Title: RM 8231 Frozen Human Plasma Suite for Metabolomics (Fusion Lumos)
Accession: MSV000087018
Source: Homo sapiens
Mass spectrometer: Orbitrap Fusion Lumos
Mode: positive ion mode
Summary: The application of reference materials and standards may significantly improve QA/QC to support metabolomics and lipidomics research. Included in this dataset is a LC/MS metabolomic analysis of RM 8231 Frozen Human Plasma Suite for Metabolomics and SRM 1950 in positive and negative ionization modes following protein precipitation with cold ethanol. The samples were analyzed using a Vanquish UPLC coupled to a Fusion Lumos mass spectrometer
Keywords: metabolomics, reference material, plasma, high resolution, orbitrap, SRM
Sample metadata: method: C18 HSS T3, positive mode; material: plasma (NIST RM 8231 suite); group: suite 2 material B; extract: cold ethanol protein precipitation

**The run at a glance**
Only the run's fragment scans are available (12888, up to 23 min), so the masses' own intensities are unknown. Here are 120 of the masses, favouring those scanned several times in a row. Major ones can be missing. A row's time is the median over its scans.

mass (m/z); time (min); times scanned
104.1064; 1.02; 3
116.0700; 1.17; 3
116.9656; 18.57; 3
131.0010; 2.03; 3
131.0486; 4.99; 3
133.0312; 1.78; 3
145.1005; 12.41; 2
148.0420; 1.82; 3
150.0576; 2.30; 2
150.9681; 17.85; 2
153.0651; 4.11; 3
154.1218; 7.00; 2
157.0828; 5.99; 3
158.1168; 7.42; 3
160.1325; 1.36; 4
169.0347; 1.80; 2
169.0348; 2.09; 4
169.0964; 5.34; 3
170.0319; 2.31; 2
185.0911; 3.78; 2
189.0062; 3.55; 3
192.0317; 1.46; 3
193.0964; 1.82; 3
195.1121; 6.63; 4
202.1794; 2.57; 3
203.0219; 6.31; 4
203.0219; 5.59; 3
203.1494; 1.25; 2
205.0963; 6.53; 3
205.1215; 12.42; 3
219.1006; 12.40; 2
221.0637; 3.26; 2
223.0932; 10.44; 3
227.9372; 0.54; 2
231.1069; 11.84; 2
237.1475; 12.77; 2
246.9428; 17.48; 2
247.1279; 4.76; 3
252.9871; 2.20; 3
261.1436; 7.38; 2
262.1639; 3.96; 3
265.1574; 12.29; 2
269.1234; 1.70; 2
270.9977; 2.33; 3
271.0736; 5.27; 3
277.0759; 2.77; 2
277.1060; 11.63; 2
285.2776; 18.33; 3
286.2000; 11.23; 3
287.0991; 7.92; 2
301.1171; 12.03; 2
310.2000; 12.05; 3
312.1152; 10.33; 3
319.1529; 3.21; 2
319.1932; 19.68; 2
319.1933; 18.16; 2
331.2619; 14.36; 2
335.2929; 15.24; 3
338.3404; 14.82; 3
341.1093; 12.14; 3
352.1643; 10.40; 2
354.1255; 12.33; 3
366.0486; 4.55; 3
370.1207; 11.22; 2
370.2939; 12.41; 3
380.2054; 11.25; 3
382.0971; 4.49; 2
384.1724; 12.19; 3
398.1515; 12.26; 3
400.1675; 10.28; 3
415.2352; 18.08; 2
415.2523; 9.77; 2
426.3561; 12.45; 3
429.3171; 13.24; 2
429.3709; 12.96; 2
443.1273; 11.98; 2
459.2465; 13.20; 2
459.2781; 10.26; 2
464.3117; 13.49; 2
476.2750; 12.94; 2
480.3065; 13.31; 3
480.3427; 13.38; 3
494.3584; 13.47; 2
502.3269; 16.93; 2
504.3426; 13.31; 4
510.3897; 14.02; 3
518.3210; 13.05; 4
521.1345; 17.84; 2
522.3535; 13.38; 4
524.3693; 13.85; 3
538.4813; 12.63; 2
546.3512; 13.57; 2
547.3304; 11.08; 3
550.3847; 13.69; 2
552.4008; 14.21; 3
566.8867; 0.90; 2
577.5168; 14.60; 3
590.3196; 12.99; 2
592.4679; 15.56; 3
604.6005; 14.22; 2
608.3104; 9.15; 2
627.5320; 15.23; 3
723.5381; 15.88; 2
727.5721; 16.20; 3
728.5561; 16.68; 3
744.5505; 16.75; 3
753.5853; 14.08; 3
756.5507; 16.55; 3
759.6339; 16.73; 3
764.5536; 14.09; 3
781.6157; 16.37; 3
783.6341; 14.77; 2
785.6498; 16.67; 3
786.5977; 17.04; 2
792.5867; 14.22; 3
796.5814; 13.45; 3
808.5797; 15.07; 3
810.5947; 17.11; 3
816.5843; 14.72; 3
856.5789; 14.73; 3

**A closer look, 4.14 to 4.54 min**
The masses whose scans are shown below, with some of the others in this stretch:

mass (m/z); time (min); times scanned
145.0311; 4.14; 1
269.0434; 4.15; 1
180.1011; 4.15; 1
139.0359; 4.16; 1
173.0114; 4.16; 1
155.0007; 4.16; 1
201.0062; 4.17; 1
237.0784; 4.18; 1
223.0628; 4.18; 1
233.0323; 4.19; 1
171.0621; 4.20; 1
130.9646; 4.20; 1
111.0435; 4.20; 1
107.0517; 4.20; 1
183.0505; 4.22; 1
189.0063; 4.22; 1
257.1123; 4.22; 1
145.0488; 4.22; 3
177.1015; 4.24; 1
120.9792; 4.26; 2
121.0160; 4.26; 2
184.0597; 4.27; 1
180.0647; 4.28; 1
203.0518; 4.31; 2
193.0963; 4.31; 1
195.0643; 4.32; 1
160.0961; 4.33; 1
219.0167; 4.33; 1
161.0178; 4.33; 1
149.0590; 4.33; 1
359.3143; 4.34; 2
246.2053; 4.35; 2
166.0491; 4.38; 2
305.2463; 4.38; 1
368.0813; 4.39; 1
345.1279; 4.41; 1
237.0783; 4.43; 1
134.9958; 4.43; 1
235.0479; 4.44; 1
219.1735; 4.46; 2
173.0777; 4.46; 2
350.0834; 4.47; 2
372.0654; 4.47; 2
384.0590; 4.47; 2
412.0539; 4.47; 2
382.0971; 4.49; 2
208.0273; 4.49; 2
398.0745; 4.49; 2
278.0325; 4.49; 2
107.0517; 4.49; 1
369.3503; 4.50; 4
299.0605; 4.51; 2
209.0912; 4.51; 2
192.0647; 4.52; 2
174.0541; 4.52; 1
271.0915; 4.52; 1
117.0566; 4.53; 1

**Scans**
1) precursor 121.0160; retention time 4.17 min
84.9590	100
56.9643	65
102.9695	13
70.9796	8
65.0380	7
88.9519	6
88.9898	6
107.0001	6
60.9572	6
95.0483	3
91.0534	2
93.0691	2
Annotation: Probably not a sample metabolite as such: calcium adduct ion, CaC2H9O3+.

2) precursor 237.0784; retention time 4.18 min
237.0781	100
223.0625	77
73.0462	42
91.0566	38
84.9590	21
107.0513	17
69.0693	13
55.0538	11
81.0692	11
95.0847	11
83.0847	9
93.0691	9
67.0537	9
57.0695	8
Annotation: Reads as siloxane background ion.

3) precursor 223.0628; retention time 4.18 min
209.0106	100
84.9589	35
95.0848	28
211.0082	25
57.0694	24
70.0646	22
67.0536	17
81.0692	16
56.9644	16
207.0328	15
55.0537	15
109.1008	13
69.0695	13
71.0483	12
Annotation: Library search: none. Formula: undetermined. Fragments with one fitting formula: 95.0848 C7H11+, 81.0692 C6H9+, 71.0483 C4H7O+, 70.0646 C4H8N+, 69.0695 C5H9+, 67.0536 C5H7+, 57.0694 C4H9+, 55.0537 C4H7+.

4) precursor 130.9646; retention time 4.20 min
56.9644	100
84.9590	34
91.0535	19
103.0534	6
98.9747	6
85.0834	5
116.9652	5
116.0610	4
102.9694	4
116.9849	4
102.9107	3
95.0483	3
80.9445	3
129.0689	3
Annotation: Probably not a sample metabolite as such: calcium adduct ion, CaC2H3O4+.

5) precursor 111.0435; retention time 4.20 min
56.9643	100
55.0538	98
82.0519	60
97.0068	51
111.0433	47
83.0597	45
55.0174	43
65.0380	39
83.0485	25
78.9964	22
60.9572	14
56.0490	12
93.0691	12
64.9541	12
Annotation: Likely formula C6H6O2 ([M+H]+, ion C6H7O2+).

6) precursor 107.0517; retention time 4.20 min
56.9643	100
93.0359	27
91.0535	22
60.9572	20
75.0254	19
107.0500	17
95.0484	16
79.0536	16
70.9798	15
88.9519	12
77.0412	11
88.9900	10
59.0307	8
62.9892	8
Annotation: Ion formula probably C4H11OS+. This spectrum alone may not be enough to confirm it. Some main peaks are unassigned, so the spectrum may be mixed.

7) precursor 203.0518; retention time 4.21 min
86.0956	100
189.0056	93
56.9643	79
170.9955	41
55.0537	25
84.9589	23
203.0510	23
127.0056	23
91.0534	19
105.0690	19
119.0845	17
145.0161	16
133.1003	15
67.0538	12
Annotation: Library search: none. Formula: undetermined. Fragments with one fitting formula: 105.0690 C8H9+, 91.0534 C7H7+.

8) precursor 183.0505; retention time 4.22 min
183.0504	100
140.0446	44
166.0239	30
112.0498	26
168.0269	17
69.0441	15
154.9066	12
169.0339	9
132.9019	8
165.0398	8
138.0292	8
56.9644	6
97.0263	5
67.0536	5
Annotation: Likely formula C6H6N4O3 ([M+H]+, ion C6H7N4O3+).
Fragment ions:
  69.0441 C3H5N2+
  97.0263 C3H3N3O+•
  112.0498 C4H6N3O+
  138.0292 C5H4N3O2+
  140.0446 C5H6N3O2+
  165.0398 C6H5N4O2+
  166.0239 C6H4N3O3+
  168.0269 C5H4N4O3+•
  169.0339 C5H5N4O3+
  183.0504 precursor
Ranked candidates for C6H6N4O3 [M+H]+:
  46% 7-Methyluric acid, Cn1c(=O)[nH]c2[nH]c(=O)[nH]c(=O)c21
  11% 8-methoxy-3,7-dihydropurine-2,6-dione, COc1nc2[nH]c(=O)[nH]c(=O)c2[nH]1
  4% 7-methoxy-3H-purine-2,6-dione, COn1cnc2[nH]c(=O)[nH]c(=O)c21
  4% 2-methoxy-7,9-dihydro-1H-purine-6,8-dione, COc1nc2[nH]c(=O)[nH]c2c(=O)[nH]1
  3% COc1[nH]c(=O)nc2[nH]c(=O)[nH]c12 (in silico)
  32% none of these

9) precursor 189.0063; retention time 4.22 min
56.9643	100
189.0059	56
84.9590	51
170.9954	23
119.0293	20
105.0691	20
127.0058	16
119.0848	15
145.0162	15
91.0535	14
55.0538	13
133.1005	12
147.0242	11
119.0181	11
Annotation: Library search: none. Formula: undetermined. Mass differences fit H2O to 170.9954, CO2 to 145.0162, C5H8O4 to 56.9643.

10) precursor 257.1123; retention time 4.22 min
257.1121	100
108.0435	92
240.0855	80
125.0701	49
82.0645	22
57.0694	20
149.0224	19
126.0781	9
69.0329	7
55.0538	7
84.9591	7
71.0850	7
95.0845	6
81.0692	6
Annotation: Likely formula C11H16N2O5 ([M+H]+, ion C11H17N2O5+).
Fragment ions:
  55.0538 C4H7+
  57.0694 C4H9+
  69.0329 C4H5O+
  71.0850 C5H11+
  81.0692 C6H9+
  82.0645 C5H8N+
  95.0845 C7H11+
  108.0435 C6H6NO+
  125.0701 C6H9N2O+
  149.0224 C8H5O3+
  240.0855 C11H14NO5+
  257.1121 precursor
Ranked candidates for C11H16N2O5 [M+H]+:
  49% 1-(beta-Ribofuranosyl)-1,4-dihydronicotinamide, NC(=O)C1=CN(C2OC(CO)C(O)C2O)C=CC1
  4% O=C(NC1OC(CO)C(O)C1O)C1=CN=CCC1
  3% NC(=O)C1=CN(C2(O)COC(CO)C2O)C=CC1
  44% none of these

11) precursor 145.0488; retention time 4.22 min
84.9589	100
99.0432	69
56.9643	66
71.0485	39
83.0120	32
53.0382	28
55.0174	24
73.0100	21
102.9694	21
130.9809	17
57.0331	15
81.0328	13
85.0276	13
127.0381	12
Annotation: Ion formula C6H9O4+; adduct and structure open.
Fragment ions:
  53.0382 C4H5+
  55.0174 C3H3O+
  57.0331 C3H5O+
  71.0485 C4H7O+
  81.0328 C5H5O+
  83.0120 C4H3O2+
  85.0276 C4H5O2+
  99.0432 C5H7O2+
  127.0381 C6H7O3+

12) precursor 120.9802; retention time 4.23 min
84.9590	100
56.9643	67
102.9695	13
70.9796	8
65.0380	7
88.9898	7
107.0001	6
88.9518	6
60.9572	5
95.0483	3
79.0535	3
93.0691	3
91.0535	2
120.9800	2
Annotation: Probably not a sample metabolite as such: calcium adduct ion, CaCH5O4+.

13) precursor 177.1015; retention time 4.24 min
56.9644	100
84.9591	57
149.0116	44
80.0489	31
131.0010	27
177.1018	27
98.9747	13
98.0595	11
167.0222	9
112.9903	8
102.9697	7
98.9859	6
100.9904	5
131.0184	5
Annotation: Ion formula C10H13N2O+; adduct and structure open. Some main peaks are unassigned, so the spectrum may be mixed.

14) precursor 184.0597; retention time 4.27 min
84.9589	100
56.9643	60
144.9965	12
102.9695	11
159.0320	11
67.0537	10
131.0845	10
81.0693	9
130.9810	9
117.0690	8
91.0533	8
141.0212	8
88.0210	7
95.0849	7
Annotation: Ion formula C8H10NO4+; adduct and structure open. A better scan would help confirm this. Some main peaks are unassigned, so the spectrum may be mixed.

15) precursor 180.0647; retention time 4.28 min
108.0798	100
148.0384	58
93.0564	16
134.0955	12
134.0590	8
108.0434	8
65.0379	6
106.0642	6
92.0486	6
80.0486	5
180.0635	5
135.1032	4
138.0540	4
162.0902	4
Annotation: Ion formula C9H10NO3+; adduct and structure open.
Fragment ions:
  65.0379 C5H5+
  80.0486 C5H6N+
  92.0486 C6H6N+
  93.0564 C6H7N+•
  106.0642 C7H8N+
  108.0434 C6H6NO+
  108.0798 C7H10N+
  134.0590 C8H8NO+
  138.0540 C7H8NO2+
  148.0384 C8H6NO2+
  180.0635 precursor

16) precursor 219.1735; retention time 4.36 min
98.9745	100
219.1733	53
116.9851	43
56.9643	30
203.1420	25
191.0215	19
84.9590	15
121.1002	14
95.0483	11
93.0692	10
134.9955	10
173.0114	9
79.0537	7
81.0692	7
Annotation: Likely formula C15H22O ([M+H]+, ion C15H23O+). Some main peaks are unassigned, so the spectrum may be mixed.

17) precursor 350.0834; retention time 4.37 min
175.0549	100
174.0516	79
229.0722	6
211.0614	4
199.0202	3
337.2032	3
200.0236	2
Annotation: Likely formula C14H17NO8 ([M+Na]+, ion C14H17NNaO8+).

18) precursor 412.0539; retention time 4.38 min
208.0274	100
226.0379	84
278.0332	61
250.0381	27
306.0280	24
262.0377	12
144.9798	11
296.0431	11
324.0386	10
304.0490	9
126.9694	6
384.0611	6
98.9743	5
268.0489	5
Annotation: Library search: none. Formula: undetermined.

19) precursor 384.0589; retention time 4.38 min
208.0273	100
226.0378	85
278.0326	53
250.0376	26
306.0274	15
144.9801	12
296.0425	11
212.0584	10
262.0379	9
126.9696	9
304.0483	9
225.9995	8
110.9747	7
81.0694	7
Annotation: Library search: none. Tentative formulas, best first: C12H20NO9P2+ 0.29. Mass differences fit C6H8O6 to 208.0273. Fragments with one fitting formula: 81.0694 C6H9+.

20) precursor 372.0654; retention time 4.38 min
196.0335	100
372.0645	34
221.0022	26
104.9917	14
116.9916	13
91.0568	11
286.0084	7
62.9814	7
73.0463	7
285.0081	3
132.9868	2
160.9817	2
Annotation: Elutes with scan 17, and together they fit one molecule, C14H17NO8, as [M+Na]+ there and [M+2Na-H]+ here. From this scan alone: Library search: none. Tentative formulas, best first: C15H19NO6PS+ 0.82. The first would be C15H18NO6PS as [M+H]+. If C15H19NO6PS+: fragment formulas: 221.0022 C7H10O4PS+, 91.0568 C4H11S+. Mass differences fit C6H8O6 to 196.0335.

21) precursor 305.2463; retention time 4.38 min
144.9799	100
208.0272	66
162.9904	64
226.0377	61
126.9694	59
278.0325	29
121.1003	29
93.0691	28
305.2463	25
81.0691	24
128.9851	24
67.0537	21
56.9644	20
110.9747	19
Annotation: Ion formula probably C20H33O2+. Some main peaks are unassigned, so the spectrum may be mixed.

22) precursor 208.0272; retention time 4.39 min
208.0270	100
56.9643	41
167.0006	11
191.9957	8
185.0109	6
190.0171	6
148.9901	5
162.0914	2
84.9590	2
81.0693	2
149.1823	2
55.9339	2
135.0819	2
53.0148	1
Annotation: Probably not a sample metabolite as such: calcium adduct ion, CaC5H13N2O2Cl+.

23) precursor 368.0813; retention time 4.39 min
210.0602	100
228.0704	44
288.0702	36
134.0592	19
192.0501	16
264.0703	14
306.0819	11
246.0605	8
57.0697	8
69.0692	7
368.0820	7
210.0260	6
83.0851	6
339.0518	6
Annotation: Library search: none. Formula: undetermined. Mass differences fit C6H8O6 to 192.0501. Fragments with one fitting formula: 83.0851 C6H11+, 69.0692 C5H9+, 57.0697 C4H9+.

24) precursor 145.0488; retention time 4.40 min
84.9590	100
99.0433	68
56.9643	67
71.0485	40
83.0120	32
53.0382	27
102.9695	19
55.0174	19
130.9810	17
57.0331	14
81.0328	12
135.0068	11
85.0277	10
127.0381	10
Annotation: Ion formula C6H9O4+; adduct and structure open.
Fragment ions:
  53.0382 C4H5+
  55.0174 C3H3O+
  57.0331 C3H5O+
  71.0485 C4H7O+
  81.0328 C5H5O+
  83.0120 C4H3O2+
  85.0277 C4H5O2+
  99.0433 C5H7O2+
  127.0381 C6H7O3+

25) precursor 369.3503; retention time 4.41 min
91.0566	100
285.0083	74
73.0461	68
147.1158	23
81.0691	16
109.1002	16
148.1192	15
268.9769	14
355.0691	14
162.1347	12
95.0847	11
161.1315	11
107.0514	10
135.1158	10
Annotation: Ion formula C27H45+; adduct and structure open. A better scan would help confirm this. Some main peaks are unassigned, so the spectrum may be mixed.

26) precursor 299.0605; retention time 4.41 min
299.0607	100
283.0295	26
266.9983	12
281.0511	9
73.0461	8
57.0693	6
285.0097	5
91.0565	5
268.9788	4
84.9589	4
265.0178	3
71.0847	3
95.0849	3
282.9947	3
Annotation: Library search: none. Formula: undetermined. Fragments with one fitting formula: 95.0849 C7H11+, 71.0847 C5H11+, 57.0693 C4H9+.

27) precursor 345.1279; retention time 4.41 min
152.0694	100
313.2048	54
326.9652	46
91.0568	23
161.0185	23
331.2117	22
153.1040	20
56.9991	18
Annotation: Elutes with scan 17, and the two masses fit one molecule, C14H17NO8, as [M+Na]+ there and [M+NH4]+ here. That would make the ion C14H21N2O8+.

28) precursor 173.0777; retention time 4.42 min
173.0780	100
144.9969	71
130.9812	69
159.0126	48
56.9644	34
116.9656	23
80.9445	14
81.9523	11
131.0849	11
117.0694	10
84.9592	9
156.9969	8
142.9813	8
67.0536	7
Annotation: Ion formula probably C6H14NaO4+. Another ion of the same compound would help confirm this. Some main peaks are unassigned, so the spectrum may be mixed.

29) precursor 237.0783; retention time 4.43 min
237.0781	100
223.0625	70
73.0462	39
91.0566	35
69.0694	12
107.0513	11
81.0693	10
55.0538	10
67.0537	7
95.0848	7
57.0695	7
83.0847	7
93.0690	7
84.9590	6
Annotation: Reads as siloxane background ion.

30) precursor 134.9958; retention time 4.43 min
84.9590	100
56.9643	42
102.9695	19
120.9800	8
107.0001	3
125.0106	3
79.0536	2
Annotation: Probably not a sample metabolite as such: calcium adduct ion, CaC2H7O4+.

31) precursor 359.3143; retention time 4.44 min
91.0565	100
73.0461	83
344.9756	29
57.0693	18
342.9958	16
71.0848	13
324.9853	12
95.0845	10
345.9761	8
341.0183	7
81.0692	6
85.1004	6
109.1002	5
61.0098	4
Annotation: Ion formula C21H43O4+; adduct and structure open. Some main peaks are unassigned, so the spectrum may be mixed.

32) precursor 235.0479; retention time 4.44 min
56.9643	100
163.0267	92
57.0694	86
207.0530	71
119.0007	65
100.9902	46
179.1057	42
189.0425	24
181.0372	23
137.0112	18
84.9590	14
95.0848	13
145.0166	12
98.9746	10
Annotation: Probably not a sample metabolite as such: calcium adduct ion, CaC7H15O6+.

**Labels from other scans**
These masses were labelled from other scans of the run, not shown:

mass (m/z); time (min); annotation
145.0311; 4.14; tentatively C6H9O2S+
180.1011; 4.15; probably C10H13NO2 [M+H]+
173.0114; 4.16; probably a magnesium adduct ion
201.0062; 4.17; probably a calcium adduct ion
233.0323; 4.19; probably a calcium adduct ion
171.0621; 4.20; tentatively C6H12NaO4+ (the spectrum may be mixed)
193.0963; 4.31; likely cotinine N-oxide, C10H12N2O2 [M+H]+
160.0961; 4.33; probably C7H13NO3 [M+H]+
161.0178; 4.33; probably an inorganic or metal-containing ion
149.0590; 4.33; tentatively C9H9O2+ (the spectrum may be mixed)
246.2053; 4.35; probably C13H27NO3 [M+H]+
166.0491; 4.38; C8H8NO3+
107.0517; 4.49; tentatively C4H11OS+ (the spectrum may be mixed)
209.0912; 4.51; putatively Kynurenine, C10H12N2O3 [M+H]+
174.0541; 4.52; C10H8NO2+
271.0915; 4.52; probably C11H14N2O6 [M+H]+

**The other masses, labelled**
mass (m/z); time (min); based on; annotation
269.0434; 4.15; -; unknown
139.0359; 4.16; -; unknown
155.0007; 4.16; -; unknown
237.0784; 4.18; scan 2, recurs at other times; probably a siloxane background ion (perhaps background, or a peak's tail)
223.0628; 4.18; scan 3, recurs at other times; unknown (perhaps background, or a peak's tail)
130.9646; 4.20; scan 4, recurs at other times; probably a calcium adduct ion (perhaps background, or a peak's tail)
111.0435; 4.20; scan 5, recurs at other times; probably C6H6O2 [M+H]+ (perhaps background, or a peak's tail)
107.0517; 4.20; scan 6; tentatively C4H11OS+ (the spectrum may be mixed)
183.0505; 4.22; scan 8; probably C6H6N4O3 [M+H]+
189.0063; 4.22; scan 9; unknown
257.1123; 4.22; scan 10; probably C11H16N2O5 [M+H]+
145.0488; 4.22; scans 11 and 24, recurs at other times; C6H9O4+ (perhaps background, or a peak's tail)
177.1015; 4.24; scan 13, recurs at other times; probably C10H13N2O+ (the spectrum may be mixed) (perhaps background, or a peak's tail)
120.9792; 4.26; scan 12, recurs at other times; probably a calcium adduct ion (perhaps background, or a peak's tail)
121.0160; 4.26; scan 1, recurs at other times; probably a calcium adduct ion (perhaps background, or a peak's tail)
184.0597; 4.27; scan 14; probably C8H10NO4+ (the spectrum may be mixed)
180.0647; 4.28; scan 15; C9H10NO3+
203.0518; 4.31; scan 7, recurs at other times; unknown (perhaps background, or a peak's tail)
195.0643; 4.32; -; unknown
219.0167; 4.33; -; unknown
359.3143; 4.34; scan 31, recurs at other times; probably C21H43O4+ (the spectrum may be mixed) (perhaps background, or a peak's tail)
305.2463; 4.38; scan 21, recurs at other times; tentatively C20H33O2+ (the spectrum may be mixed) (perhaps background, or a peak's tail)
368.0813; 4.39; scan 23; unknown
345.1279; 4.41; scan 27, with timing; probably [M+NH4]+ of the molecule that gives 350.0834 (C14H17NO8)
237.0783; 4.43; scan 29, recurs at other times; probably a siloxane background ion (perhaps background, or a peak's tail)
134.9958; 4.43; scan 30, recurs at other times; probably a calcium adduct ion (perhaps background, or a peak's tail)
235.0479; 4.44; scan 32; probably a calcium adduct ion
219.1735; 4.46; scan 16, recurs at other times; probably C15H22O [M+H]+ (the spectrum may be mixed) (perhaps background, or a peak's tail)
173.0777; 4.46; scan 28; tentatively C6H14NaO4+ (the spectrum may be mixed)
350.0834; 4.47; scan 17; probably C14H17NO8 [M+Na]+
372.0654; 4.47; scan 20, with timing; probably [M+2Na-H]+ of the molecule that gives 350.0834 (C14H17NO8)
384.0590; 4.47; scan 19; unknown
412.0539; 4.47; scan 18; unknown
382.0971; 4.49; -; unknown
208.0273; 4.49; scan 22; probably a calcium adduct ion
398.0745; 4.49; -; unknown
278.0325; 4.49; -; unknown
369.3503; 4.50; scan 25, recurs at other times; probably C27H45+ (the spectrum may be mixed) (perhaps background, or a peak's tail)
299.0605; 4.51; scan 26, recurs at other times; unknown (perhaps background, or a peak's tail)
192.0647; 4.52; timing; probably [M+H-NH3]+ of the molecule that gives 209.0912 (putatively Kynurenine)
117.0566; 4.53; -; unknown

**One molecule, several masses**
- At 4.47 min, 3 masses probably come from one molecule, C14H17NO8: 350.0834 [M+Na]+, 345.1279 [M+NH4]+ and 372.0654 [M+2Na-H]+.
- At 4.51 min, 2 masses probably come from one molecule, putatively Kynurenine (C10H12N2O3): 209.0912 [M+H]+ and 192.0647 [M+H-NH3]+.